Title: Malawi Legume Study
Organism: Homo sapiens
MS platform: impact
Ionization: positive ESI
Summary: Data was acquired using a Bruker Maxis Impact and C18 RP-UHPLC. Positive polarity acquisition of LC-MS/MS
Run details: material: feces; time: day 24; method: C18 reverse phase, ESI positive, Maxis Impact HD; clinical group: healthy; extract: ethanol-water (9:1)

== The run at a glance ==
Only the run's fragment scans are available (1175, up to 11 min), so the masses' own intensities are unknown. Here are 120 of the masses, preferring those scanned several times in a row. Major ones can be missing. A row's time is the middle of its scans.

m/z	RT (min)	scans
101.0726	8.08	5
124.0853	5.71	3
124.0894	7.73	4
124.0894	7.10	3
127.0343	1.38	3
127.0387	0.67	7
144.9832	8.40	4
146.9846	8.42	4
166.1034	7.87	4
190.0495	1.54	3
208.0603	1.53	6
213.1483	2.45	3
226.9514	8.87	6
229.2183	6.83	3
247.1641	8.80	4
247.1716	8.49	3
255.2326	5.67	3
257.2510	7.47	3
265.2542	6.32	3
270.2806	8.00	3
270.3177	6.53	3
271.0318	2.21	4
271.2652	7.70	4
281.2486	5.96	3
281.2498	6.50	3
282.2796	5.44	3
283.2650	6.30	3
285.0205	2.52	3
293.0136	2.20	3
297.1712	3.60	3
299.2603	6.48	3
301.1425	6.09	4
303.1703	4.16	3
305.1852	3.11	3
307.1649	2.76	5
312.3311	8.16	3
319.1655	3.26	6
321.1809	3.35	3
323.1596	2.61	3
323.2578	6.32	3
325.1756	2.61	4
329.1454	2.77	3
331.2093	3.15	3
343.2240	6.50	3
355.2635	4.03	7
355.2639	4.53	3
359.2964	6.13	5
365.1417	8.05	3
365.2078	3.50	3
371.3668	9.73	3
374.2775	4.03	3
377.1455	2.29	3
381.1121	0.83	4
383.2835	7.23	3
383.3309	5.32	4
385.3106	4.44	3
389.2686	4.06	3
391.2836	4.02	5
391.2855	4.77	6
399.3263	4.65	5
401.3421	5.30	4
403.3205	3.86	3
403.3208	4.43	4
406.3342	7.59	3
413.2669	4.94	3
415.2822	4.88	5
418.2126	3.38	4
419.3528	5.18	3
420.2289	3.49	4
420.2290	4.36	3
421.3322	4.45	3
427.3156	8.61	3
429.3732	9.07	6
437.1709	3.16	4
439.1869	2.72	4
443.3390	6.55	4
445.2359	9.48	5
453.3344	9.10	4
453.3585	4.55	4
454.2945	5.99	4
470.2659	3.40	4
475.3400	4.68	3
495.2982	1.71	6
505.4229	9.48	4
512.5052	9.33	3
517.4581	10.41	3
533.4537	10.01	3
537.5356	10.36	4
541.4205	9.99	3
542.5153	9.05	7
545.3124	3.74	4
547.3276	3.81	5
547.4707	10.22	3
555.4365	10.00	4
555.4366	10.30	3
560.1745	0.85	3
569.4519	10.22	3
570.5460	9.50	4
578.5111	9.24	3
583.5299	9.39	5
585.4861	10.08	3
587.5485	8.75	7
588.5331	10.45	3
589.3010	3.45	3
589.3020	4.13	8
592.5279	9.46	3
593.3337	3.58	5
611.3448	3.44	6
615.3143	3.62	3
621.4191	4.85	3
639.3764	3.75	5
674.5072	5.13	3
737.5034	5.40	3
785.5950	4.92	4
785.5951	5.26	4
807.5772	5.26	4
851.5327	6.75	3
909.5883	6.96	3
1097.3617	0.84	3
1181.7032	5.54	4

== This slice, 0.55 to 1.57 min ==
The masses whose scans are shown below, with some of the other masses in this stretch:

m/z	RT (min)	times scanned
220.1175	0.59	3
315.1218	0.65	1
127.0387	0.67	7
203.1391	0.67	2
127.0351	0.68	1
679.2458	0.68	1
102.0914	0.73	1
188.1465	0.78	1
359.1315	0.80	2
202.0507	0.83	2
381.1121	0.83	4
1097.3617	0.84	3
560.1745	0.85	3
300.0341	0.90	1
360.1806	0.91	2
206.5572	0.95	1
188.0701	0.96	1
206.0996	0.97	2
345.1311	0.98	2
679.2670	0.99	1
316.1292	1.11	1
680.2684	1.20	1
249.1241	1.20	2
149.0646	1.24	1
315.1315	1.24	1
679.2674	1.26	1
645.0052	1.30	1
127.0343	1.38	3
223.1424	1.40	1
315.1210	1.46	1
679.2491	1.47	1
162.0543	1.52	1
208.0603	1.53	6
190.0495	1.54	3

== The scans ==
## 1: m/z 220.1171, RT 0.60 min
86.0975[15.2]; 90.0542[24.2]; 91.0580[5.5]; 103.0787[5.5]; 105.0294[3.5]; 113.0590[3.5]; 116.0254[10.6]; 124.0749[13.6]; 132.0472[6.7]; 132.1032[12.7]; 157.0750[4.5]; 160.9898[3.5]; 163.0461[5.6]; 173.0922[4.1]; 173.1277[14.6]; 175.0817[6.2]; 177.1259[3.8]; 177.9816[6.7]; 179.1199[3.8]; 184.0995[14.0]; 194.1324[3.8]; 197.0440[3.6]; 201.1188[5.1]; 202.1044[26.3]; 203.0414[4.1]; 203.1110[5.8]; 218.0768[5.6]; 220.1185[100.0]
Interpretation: C9H18NO5+; most likely C9H17NO5 as [M+H]+. No structure assigned.

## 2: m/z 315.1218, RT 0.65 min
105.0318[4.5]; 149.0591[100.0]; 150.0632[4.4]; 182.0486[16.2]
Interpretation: C18H19O5+; most likely C18H18O5 as [M+H]+. No structure assigned. A better scan would help confirm this.
Chance of each structure for C18H18O5 [M+H]+:
  Diethylene glycol dibenzoate, O=C(OCCOCCOC(=O)c1ccccc1)c1ccccc1 36%
  something else 64%
Fragment ions:
  149.0591 C9H9O2+ loss of C9H10O3

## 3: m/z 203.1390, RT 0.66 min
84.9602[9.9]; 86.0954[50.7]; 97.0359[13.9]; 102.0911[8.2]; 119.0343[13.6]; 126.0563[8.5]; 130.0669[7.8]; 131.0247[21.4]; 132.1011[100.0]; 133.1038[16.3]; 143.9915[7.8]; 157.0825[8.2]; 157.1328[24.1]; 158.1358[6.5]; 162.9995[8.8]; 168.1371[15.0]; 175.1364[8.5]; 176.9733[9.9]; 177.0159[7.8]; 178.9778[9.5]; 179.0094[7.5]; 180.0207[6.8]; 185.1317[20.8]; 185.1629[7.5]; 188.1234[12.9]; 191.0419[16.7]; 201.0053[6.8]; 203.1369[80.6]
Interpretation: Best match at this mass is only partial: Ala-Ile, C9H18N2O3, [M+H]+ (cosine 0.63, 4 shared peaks). Formula candidates: C9H19N2O3+, score 0.79. If right, neutral C9H18N2O3, [M+H]+. Assuming C9H19N2O3+: peaks explained: 157.1328 C8H17N2O+, 132.1011 C6H14NO2+, 126.0563 C6H8NO2+, 102.0911 C5H12NO+, 86.0954 C5H12N+. Mass differences fit CH2O2 to 157.1328.

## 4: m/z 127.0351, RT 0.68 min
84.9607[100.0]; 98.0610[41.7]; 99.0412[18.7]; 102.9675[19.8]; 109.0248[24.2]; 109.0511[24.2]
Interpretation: Mass differences fit H2O to 109.0248, CO to 99.0412.

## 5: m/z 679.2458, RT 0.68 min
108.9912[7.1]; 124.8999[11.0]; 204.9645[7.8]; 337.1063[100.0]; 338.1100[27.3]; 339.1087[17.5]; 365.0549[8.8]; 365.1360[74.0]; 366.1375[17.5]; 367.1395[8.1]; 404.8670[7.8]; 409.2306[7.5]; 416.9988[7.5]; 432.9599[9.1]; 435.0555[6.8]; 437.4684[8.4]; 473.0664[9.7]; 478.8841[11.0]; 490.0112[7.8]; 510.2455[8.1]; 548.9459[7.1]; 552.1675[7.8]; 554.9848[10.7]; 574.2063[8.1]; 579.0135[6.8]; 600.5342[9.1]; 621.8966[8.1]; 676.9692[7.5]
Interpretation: Ion formula probably C35H35N8O5S+.
Chance of each structure for C35H34N8O5S [M+H]+:
  [C-]#[N+]C(=Cc1cc2c(s1)-c1ccc(N(C)CCOC(=O)NCc3ccc(COc4nc(N)nc5nc[nH]c45)cc3)cc1C2(C)C)C(=O)OC 31%
  COC(=O)C(C#N)=Cc1cc2c(s1)-c1ccc(N(C)CCOC(=O)NCc3ccc(COc4nc(N)nc5nc[nH]c45)cc3)cc1C2(C)C 11%
  something else 58%

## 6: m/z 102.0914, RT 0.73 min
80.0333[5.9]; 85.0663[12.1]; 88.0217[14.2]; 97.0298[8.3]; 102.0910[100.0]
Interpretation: Ion formula probably C5H12NO+. A better scan would help confirm this.

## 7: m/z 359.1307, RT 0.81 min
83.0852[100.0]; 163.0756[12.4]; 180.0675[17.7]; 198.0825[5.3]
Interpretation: Ion formula probably C12H27N2O6S2+. Another ion of the same compound would help confirm this.
Fragment ions:
  180.0675 C6H14NO3S+ loss of C6H13NO3S
  163.0756 C10H11O2+
  83.0852 C6H11+

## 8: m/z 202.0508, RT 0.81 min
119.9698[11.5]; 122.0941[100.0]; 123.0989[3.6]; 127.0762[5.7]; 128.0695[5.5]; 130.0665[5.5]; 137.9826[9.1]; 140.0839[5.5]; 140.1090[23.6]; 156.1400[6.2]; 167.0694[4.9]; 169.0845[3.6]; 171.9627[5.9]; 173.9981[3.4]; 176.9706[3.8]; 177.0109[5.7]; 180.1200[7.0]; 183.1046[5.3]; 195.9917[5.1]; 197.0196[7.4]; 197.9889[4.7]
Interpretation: Tentatively Cyclamate, O=S(=O)(O)NC1CCCCC1 (C6H13NO3S, [M+Na]+). A better scan would help confirm this.
Chance of each structure for C6H13NO3S [M+Na]+:
  Cyclamate, O=S(=O)(O)NC1CCCCC1 69%
  something else 31%
Fragment ions:
  122.0941 C6H13NNa+ loss of SO3

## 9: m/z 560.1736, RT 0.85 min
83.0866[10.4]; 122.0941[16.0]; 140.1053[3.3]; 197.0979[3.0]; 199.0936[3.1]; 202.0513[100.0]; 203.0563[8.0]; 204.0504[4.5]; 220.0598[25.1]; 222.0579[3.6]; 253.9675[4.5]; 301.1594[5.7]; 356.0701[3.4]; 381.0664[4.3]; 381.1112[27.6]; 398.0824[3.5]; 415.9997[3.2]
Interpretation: Formula candidates: C25H31NNaO12+, score 0.18. Small ions: 83.0866 C6H11+.

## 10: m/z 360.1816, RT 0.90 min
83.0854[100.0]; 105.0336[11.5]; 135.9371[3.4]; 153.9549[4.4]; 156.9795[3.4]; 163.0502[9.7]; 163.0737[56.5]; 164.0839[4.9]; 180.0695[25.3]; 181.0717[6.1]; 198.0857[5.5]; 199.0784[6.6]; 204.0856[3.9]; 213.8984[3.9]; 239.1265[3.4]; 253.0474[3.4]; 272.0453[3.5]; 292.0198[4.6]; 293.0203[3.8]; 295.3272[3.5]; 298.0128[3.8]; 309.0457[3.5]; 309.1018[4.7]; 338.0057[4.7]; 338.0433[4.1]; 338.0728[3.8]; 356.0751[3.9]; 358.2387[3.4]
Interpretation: Ion formula probably C20H26NO5+.
Fragment ions:
  105.0336 C7H5O+
  83.0854 C6H11+

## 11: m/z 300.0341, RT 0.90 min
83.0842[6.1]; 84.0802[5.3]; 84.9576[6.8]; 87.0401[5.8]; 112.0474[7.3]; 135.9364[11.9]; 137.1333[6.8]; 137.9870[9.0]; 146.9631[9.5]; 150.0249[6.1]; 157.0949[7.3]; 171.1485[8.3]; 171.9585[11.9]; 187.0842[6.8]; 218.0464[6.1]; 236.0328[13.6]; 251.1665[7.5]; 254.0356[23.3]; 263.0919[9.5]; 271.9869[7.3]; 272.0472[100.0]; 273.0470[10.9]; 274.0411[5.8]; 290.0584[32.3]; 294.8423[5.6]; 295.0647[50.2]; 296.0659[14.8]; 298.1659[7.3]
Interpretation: Small ions: 84.0802 C5H10N+.

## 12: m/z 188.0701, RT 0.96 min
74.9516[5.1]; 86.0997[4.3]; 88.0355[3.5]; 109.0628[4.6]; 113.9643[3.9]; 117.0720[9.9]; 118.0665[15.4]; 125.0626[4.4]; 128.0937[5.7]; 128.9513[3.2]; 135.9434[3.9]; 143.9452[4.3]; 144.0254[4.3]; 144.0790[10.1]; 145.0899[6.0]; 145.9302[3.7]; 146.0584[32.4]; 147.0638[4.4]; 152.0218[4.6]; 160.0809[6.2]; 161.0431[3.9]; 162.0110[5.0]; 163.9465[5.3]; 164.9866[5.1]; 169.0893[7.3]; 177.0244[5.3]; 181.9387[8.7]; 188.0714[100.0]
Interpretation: Ion formula probably C11H10NO2+.

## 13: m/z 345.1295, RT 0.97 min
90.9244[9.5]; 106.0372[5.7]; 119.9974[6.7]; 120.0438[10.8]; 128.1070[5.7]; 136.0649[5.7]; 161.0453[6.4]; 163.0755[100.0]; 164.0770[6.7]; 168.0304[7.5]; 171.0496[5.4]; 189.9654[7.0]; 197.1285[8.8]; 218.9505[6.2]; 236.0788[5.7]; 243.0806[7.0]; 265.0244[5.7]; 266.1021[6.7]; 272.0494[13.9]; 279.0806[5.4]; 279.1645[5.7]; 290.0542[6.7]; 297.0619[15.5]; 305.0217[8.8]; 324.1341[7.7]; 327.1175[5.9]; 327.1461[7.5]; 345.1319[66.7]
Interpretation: Formula candidates: C14H21N2O8+, score 0.49.

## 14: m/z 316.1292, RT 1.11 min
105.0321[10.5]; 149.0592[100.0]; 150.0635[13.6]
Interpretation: Formula candidates: C16H18N3O4+, score 0.79. If right, neutral C16H17N3O4, [M+H]+.

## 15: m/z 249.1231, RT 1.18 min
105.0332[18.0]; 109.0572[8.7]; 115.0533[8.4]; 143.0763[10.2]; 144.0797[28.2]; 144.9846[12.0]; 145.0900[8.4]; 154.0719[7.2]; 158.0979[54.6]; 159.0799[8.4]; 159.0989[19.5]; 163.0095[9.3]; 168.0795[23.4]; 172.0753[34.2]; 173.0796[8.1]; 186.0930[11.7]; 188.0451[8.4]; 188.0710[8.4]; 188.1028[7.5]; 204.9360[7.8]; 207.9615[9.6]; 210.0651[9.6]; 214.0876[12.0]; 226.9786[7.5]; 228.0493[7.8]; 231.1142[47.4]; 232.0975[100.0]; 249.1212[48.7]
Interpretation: Tentatively 2-amino-3-[2-(2-hydroxyethyl)-1H-indol-3-yl]propanoic acid, NC(Cc1c(CCO)[nH]c2ccccc12)C(=O)O (C13H16N2O3, [M+H]+).
Chance of each structure for C13H16N2O3 [M+H]+:
  2-amino-3-[2-(2-hydroxyethyl)-1H-indol-3-yl]propanoic acid, NC(Cc1c(CCO)[nH]c2ccccc12)C(=O)O 65%
  NC(CC12COCC1Nc1ccccc12)C(=O)O 3%
  something else 32%
Fragment ions:
  249.1212 precursor
  232.0975 C13H14NO3+ loss of NH3
  231.1142 C13H15N2O2+ loss of H2O
  214.0876 C13H12NO2+ loss of H2O + NH3
  188.0710 C11H10NO2+ loss of C2H7NO
  186.0930 C12H12NO+ loss of CH5NO2
  172.0753 C11H10NO+ loss of C2H7NO2
  159.0799 C11H11O+ loss of C2H6N2O2
  144.0797 C10H10N+ loss of C3H7NO3
  115.0533 C9H7+ loss of C4H10N2O3
  105.0332 C7H5O+ loss of C6H12N2O2

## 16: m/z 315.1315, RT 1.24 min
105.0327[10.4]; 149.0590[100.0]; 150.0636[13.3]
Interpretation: Ion formula probably C15H20N2NaO4+. Another ion of the same compound would help confirm this.
Fragment ions:
  149.0590 C9H9O2+ loss of C6H11N2NaO2
  105.0327 C7H5O+

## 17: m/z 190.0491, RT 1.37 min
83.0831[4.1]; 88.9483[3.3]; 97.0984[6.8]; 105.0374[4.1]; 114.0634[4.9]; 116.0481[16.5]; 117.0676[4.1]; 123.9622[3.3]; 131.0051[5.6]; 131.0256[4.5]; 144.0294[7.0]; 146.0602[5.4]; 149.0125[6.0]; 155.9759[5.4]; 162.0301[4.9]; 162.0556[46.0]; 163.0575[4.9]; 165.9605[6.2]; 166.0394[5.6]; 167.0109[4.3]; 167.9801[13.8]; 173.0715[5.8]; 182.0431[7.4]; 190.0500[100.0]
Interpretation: Ion formula probably C10H8NO3+.

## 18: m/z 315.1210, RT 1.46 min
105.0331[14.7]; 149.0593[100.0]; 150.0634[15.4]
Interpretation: [M+H]+ of C18H18O5, probably Diethylene glycol dibenzoate, O=C(OCCOCCOC(=O)c1ccccc1)c1ccccc1. A better scan would help confirm this.
Chance of each structure for C18H18O5 [M+H]+:
  Diethylene glycol dibenzoate, O=C(OCCOCCOC(=O)c1ccccc1)c1ccccc1 75%
  something else 25%
Fragment ions:
  149.0593 C9H9O2+ loss of C9H10O3
  105.0331 C7H5O+ benzoyl

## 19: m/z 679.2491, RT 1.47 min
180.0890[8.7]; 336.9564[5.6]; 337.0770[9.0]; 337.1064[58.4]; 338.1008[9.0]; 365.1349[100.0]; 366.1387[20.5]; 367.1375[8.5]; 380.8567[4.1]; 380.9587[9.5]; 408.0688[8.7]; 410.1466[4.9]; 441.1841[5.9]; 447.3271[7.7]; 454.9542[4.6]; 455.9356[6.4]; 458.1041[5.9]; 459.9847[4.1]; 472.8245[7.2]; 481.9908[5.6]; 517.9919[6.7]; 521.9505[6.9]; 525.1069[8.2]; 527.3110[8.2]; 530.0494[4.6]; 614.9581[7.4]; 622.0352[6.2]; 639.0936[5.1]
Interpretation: Ion formula probably C35H35N8O5S+. A better scan would help confirm this.
Chance of each structure for C35H34N8O5S [M+H]+:
  [C-]#[N+]C(=Cc1cc2c(s1)-c1ccc(N(C)CCOC(=O)NCc3ccc(COc4nc(N)nc5nc[nH]c45)cc3)cc1C2(C)C)C(=O)OC 13%
  COC(=O)C(C#N)=Cc1cc2c(s1)-c1ccc(N(C)CCOC(=O)NCc3ccc(COc4nc(N)nc5nc[nH]c45)cc3)cc1C2(C)C 8%
  something else 79%
Fragment ions:
  525.1069 C25H17N8O4S+ loss of C10H18O
  180.0890 C7H10N5O+

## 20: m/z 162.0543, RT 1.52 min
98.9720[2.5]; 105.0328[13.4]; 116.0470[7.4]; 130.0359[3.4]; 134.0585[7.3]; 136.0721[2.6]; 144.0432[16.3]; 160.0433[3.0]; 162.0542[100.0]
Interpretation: C9H8NO2+; most likely C9H7NO2 as [M+H]+. No structure assigned. A better scan would help confirm this.
Fragment ions:
  162.0542 precursor
  144.0432 C9H6NO+ loss of H2O
  105.0328 C7H5O+ loss of C2H3NO

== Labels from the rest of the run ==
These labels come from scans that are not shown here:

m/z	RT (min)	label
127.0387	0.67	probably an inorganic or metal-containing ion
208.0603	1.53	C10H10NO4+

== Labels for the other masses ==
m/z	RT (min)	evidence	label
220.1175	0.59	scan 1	probably C9H17NO5 [M+H]+
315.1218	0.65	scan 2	probably C18H18O5 [M+H]+
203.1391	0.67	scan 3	unassigned
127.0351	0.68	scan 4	unassigned
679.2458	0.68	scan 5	tentatively C35H35N8O5S+
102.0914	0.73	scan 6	tentatively C5H12NO+
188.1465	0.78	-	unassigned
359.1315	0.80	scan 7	tentatively C12H27N2O6S2+
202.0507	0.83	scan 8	tentatively Cyclamate, C6H13NO3S [M+Na]+
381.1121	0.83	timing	probably [2M+Na]+ of the molecule that gives 202.0507 (tentatively Cyclamate)
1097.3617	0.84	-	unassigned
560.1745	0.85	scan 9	unassigned
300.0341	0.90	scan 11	unassigned
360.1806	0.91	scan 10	tentatively C20H26NO5+
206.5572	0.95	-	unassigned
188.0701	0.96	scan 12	tentatively C11H10NO2+
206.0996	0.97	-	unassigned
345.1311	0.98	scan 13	unassigned
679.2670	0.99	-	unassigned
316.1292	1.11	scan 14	unassigned
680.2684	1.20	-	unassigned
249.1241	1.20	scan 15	tentatively 2-amino-3-[2-(2-hydroxyethyl)-1H-indol-3-yl]propanoic acid, C13H16N2O3 [M+H]+
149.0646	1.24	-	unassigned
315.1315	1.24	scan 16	tentatively C15H20N2NaO4+
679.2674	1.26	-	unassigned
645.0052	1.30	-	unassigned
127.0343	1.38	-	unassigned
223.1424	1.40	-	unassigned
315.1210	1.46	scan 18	likely Diethylene glycol dibenzoate, C18H18O5 [M+H]+, usually a lab contaminant
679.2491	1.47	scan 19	tentatively C35H35N8O5S+
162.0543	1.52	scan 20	probably C9H7NO2 [M+H]+
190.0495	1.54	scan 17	tentatively C10H8NO3+

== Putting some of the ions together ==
- At 0.83 min, 2 masses probably come from one molecule, tentatively Cyclamate (C6H13NO3S): 202.0507 [M+Na]+ and 381.1121 [2M+Na]+.